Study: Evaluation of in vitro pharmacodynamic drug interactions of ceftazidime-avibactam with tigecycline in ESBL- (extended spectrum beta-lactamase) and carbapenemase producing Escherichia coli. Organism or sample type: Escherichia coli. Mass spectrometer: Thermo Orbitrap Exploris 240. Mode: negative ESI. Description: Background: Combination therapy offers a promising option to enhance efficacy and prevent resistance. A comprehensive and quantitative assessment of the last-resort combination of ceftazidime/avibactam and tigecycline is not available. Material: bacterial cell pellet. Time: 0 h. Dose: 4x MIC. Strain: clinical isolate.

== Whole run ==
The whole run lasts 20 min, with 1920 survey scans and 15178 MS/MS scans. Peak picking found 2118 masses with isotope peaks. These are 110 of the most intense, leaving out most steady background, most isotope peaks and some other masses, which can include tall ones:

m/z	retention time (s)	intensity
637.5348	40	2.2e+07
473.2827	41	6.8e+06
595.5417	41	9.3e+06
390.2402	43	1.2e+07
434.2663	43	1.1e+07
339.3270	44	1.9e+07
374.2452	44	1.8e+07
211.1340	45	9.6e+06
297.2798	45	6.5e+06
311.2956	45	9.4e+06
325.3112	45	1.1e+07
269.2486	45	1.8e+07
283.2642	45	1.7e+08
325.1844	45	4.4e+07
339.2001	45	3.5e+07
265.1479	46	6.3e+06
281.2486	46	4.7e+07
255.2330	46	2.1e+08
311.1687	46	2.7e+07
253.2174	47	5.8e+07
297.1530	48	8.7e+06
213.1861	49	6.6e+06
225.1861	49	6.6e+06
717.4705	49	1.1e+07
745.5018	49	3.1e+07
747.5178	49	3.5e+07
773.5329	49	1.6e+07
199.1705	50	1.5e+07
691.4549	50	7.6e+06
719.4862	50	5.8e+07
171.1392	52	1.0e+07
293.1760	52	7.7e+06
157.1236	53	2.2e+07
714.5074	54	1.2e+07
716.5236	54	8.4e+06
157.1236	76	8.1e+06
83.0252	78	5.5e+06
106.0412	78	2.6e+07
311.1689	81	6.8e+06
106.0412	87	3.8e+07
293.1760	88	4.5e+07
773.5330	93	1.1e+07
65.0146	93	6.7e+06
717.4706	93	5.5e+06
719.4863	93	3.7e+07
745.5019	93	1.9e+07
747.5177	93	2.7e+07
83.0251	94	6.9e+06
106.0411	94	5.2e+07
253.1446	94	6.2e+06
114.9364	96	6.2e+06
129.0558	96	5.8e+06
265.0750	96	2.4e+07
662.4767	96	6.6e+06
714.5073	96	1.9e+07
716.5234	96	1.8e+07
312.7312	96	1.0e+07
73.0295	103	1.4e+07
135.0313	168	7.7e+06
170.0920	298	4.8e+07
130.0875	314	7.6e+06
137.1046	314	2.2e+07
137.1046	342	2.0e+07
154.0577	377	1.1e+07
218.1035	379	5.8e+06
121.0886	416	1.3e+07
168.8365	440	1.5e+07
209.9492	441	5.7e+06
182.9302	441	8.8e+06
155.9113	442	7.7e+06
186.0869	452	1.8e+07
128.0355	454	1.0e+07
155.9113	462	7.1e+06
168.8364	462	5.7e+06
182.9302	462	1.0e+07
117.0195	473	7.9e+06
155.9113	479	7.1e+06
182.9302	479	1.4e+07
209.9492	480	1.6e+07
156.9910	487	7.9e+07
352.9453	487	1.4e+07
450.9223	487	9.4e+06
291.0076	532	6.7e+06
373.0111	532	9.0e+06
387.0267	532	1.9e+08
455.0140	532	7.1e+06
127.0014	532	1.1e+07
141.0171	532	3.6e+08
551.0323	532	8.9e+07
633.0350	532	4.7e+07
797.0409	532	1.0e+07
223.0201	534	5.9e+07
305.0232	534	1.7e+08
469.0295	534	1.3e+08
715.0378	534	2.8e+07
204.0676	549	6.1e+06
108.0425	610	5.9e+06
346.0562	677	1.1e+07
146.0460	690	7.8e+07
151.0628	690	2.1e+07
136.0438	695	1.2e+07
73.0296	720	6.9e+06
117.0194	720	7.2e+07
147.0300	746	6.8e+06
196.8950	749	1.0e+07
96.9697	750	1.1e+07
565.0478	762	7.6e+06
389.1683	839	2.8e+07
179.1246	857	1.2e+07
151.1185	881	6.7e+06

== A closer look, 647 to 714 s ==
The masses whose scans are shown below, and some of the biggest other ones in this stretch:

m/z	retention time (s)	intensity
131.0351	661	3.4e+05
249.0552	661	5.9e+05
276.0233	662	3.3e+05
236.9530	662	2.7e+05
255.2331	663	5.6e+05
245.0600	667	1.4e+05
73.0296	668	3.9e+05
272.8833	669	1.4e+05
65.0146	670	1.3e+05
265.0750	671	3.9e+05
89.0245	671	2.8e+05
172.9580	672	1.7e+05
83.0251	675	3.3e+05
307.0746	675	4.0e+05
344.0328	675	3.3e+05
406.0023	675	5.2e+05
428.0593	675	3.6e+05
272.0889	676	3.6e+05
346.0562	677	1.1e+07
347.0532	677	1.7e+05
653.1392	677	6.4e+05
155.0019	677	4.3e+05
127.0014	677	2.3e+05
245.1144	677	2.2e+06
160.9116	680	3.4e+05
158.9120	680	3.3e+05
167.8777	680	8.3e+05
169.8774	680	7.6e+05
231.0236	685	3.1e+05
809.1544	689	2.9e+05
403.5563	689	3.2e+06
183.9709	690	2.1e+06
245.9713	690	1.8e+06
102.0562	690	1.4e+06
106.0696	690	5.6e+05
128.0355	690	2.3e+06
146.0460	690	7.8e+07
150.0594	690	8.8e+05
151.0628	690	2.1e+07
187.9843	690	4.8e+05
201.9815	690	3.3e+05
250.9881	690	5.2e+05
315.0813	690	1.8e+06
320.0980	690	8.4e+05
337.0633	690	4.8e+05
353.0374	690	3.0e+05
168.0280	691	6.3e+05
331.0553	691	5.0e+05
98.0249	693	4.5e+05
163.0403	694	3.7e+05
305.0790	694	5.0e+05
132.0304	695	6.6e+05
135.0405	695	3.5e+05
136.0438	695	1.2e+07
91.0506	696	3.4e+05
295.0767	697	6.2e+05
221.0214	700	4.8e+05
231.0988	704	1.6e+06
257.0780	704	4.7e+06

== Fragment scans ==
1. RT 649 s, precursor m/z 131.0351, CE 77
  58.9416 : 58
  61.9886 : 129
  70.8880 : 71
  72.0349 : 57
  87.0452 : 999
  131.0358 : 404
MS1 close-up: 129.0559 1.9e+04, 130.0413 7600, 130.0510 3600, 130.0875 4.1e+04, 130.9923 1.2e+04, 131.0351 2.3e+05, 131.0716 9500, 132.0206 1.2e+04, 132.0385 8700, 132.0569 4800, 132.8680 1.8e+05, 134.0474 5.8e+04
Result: The ion is C5H7O4-.
Peaks: m/z 131.0358 C5H7O4- (precursor); m/z 87.0452 C4H7O2- (CO2 lost)

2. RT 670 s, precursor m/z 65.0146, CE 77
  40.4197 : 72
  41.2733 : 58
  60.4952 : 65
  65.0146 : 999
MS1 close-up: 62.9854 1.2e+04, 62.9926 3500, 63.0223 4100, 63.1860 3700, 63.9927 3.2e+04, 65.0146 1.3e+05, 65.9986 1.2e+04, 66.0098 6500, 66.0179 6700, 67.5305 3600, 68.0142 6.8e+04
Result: The ion is C3HN2-. A better scan would help confirm this.

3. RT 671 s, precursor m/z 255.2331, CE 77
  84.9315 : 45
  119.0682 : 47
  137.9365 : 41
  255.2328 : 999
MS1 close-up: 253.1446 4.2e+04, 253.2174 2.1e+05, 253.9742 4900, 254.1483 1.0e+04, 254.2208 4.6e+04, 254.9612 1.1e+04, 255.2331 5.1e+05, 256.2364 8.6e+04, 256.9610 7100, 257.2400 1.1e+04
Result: The ion is C16H31O2-.

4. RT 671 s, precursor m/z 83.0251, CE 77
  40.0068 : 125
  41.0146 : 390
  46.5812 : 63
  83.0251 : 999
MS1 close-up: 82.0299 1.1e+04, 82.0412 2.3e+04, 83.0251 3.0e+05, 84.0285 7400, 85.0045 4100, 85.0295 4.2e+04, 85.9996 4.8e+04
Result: Ion C3H3N2O-, likely [M-H]- of C3H4N2O; structure open.
Chance of each structure for C3H4N2O [M-H]-: 0.17 N-cyanoacetamide, CC(=O)NC#N; 0.04 5-methyl-1,2,4-oxadiazole, Cc1ncno1; 0.79 other

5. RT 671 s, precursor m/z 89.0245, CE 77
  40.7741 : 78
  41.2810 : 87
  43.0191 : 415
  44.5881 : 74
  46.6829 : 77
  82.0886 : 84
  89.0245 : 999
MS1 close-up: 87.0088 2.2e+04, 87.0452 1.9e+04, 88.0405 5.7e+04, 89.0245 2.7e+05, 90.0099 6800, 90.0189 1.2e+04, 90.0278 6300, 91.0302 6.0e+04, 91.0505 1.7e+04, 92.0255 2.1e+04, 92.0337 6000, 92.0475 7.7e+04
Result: The ion is C3H5O3-. A better scan would help confirm this.
Peaks: m/z 89.0245 C3H5O3- (precursor); m/z 43.0191 C2H3O- (CH2O2 lost)

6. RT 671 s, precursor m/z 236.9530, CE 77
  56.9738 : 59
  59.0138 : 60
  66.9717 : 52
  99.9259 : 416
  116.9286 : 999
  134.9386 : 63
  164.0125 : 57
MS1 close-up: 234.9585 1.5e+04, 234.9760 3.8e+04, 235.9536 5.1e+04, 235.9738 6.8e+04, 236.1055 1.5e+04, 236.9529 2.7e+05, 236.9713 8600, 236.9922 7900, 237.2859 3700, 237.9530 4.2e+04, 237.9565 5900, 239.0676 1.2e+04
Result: Reads as inorganic or metal-containing ion. A better scan would help confirm this.

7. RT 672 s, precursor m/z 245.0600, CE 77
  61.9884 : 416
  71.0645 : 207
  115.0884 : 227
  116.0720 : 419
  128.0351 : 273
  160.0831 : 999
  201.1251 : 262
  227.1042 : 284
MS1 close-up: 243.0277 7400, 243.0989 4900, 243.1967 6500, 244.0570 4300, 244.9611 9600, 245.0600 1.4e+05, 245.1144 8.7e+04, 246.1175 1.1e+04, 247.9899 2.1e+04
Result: No confident match or formula.

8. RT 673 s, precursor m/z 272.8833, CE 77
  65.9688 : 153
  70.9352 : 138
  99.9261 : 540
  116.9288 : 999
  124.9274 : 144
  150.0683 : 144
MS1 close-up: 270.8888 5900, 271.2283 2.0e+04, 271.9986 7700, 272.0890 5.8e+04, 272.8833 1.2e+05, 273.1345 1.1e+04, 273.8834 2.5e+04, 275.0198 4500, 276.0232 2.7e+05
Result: Reads as inorganic or metal-containing ion.

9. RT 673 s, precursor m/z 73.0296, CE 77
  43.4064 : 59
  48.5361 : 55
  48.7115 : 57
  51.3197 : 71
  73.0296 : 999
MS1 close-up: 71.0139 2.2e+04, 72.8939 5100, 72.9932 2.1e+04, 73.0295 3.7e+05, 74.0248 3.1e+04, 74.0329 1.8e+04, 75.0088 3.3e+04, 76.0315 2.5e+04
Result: Ion formula probably C3H5O2-. A better scan would help confirm this.

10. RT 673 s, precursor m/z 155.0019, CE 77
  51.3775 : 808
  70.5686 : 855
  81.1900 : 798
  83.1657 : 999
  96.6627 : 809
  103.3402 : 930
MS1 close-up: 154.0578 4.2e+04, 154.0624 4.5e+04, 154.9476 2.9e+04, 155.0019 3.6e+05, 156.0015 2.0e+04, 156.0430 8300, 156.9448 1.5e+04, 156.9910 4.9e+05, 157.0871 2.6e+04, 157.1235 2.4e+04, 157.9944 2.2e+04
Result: Ion formula probably C3H7O5S-. A better scan would help confirm this. Much of the strong signal is not assigned to this ion.

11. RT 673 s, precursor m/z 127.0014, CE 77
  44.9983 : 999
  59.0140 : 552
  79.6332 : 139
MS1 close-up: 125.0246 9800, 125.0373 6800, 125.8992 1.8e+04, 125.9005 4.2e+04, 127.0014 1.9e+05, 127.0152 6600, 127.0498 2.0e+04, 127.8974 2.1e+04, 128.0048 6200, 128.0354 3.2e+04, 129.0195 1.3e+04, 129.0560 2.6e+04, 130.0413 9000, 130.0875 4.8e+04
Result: Probably not a sample metabolite as such: salt cluster ion, C3H4O4Na-.

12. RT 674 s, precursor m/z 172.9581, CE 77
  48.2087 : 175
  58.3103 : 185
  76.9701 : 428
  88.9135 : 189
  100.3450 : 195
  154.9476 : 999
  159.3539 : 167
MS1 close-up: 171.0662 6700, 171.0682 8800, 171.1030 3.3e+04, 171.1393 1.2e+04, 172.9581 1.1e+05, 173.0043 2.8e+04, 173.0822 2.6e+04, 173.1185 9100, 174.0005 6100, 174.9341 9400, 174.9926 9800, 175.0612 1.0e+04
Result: Ion formula probably C2H5O5S2-. A better scan would help confirm this.
Peaks: m/z 154.9476 C2H3O4S2- (H2O lost); m/z 76.9701 CHO2S- (CH4O3S lost)

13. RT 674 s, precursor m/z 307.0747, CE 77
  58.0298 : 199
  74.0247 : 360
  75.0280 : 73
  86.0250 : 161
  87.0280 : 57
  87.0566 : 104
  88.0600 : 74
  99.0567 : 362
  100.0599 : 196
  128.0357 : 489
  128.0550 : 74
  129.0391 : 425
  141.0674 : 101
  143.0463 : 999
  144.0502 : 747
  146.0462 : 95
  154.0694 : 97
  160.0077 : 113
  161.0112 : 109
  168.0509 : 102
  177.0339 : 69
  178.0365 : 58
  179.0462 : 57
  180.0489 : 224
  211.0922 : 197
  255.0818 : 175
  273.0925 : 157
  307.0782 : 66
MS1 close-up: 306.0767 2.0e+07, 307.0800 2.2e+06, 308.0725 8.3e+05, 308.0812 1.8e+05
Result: Not annotated. The spectrum may be mixed.

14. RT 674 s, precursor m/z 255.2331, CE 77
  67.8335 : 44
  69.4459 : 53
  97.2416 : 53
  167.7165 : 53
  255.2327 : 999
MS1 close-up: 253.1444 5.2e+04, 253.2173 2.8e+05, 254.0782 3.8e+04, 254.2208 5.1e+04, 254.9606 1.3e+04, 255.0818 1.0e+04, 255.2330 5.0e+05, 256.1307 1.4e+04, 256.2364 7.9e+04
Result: The ion is C16H31O2-. A better scan would help confirm this.

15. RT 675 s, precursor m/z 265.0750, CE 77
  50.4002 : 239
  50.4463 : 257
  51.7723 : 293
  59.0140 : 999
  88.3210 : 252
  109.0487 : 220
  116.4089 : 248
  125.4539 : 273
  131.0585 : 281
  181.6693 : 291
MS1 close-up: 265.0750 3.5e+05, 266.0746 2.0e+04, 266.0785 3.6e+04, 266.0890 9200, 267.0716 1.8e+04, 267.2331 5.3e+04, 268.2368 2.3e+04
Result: The ion is C10H17O6S-. A better scan would help confirm this. Much of the strong signal is not assigned to this ion.

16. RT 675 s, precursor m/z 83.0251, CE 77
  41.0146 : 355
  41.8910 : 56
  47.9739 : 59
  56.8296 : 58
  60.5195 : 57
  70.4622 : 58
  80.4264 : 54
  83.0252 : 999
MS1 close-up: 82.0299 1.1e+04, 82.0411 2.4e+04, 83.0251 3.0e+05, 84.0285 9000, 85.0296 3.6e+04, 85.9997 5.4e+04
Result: Ion C3H3N2O-, likely [M-H]- of C3H4N2O; structure open. A better scan would help confirm this.
Chance of each structure for C3H4N2O [M-H]-: 0.26 1,3-Dihydroimidazol-2-one, O=c1[nH]cc[nH]1; 0.05 Cyanoacetamide, N#CCC(N)=O; 0.69 other

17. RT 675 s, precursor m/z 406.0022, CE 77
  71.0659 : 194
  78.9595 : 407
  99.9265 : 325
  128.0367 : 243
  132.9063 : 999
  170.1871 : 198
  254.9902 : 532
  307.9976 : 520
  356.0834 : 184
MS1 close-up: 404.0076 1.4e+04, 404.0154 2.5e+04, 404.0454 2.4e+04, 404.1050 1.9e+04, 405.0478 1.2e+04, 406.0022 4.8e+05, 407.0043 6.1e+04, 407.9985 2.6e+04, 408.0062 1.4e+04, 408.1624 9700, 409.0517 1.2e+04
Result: Reads as inorganic or metal-containing ion.

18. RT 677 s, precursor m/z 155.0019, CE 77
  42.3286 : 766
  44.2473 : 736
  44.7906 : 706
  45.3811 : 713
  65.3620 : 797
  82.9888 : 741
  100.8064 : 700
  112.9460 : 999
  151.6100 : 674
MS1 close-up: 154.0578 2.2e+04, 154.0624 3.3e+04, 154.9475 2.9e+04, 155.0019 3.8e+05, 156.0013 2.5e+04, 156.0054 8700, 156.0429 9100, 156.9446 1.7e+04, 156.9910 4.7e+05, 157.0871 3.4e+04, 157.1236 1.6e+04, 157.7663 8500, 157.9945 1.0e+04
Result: Ion formula probably C3H7O5S-. A better scan would help confirm this. Much of the strong signal is not assigned to this ion.

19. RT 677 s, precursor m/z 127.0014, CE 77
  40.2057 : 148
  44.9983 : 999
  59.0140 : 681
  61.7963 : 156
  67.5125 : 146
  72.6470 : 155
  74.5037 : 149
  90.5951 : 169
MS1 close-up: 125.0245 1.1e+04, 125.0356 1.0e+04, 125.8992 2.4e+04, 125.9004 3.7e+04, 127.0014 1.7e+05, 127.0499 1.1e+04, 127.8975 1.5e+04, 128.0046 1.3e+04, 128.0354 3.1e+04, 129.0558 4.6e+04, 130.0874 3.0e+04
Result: Probably not a sample metabolite as such: salt cluster ion, C3H4O4Na-.

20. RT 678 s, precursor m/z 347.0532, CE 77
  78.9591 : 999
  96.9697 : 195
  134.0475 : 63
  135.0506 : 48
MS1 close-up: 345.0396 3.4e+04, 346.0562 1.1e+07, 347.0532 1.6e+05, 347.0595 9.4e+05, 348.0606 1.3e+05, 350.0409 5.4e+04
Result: Reads as inorganic or metal-containing ion. The spectrum may be mixed.

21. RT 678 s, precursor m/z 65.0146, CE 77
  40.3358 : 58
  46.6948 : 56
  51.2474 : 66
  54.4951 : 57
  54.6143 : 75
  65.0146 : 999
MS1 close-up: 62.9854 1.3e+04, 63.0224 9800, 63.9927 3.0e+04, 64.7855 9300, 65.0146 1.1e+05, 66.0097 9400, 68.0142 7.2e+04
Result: The ion is C3HN2-. A better scan would help confirm this.

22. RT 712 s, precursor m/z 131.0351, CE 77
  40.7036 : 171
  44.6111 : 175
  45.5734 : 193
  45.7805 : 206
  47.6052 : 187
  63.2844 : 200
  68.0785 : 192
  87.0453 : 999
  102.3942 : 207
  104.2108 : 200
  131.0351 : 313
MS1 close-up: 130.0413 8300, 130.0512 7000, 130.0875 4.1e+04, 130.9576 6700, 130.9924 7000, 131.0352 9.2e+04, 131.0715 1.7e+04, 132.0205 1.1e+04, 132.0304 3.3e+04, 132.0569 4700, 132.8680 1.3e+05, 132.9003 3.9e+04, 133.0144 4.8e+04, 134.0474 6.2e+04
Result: The ion is C5H7O4-. A better scan would help confirm this. Much of the strong signal is not assigned to this ion.

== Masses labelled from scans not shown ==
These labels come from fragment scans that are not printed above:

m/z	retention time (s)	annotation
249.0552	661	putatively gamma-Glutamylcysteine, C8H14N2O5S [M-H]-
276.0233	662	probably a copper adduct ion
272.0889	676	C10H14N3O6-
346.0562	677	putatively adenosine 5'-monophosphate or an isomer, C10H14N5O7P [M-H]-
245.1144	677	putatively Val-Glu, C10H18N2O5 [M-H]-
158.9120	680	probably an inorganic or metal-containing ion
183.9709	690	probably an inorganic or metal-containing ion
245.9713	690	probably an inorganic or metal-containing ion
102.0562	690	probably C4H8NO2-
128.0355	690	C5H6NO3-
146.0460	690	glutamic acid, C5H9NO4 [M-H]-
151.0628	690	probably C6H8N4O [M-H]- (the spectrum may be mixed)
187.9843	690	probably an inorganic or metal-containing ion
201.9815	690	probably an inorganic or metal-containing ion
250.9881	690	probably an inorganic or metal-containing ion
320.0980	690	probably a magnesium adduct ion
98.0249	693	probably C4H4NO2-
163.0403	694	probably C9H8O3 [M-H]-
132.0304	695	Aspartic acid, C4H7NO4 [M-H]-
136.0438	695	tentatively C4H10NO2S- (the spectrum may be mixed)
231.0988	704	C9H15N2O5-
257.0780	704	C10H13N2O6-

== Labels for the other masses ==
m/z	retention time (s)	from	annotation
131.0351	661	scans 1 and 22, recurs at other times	C5H7O4- (perhaps background, or a peak's tail)
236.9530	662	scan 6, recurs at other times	probably an inorganic or metal-containing ion (perhaps background, or a peak's tail)
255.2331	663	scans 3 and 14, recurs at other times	probably C16H31O2- (perhaps background, or a peak's tail)
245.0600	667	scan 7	no label
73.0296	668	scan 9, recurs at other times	tentatively C3H5O2- (perhaps background, or a peak's tail)
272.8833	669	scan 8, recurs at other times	probably an inorganic or metal-containing ion (perhaps background, or a peak's tail)
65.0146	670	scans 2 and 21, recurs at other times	probably C3HN2- (perhaps background, or a peak's tail)
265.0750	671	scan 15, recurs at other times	probably C10H17O6S- (the spectrum may be mixed) (perhaps background, or a peak's tail)
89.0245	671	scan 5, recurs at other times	probably C3H5O3- (perhaps background, or a peak's tail)
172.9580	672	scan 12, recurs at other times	tentatively C2H5O5S2- (perhaps background, or a peak's tail)
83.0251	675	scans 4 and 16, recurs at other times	probably C3H4N2O [M-H]- (perhaps background, or a peak's tail)
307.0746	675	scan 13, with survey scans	probably an isotope peak of 306.0766
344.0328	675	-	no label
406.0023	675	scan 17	probably an inorganic or metal-containing ion
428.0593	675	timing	probably [M-H+CH3COONa]- of the molecule that gives 346.0562 (putatively adenosine 5'-monophosphate or an isomer)
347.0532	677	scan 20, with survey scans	probably an isotope peak of 346.0562
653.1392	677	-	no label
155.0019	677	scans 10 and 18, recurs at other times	tentatively C3H7O5S- (the spectrum may be mixed) (perhaps background, or a peak's tail)
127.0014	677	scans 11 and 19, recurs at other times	probably a salt cluster ion (perhaps background, or a peak's tail)
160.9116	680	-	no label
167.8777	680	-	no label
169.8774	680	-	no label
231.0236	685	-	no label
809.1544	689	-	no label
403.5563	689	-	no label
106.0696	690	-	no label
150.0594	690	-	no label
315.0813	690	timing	probably [2M+Na-2H]- of the molecule that gives 146.0460 (glutamic acid)
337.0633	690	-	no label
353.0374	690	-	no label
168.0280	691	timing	probably [M+Na-2H]- of the molecule that gives 146.0460 (glutamic acid)
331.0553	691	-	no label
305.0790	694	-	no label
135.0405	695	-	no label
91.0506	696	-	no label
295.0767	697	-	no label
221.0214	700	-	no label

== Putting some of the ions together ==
- At 677 s, 2 masses probably come from one molecule, putatively adenosine 5'-monophosphate or an isomer (C10H14N5O7P): 346.0562 [M-H]- and 428.0593 [M-H+CH3COONa]-.
- At 690 s, 3 masses probably come from one molecule, glutamic acid (C5H9NO4): 146.0460 [M-H]-, 168.0280 [M+Na-2H]- and 315.0813 [2M+Na-2H]-.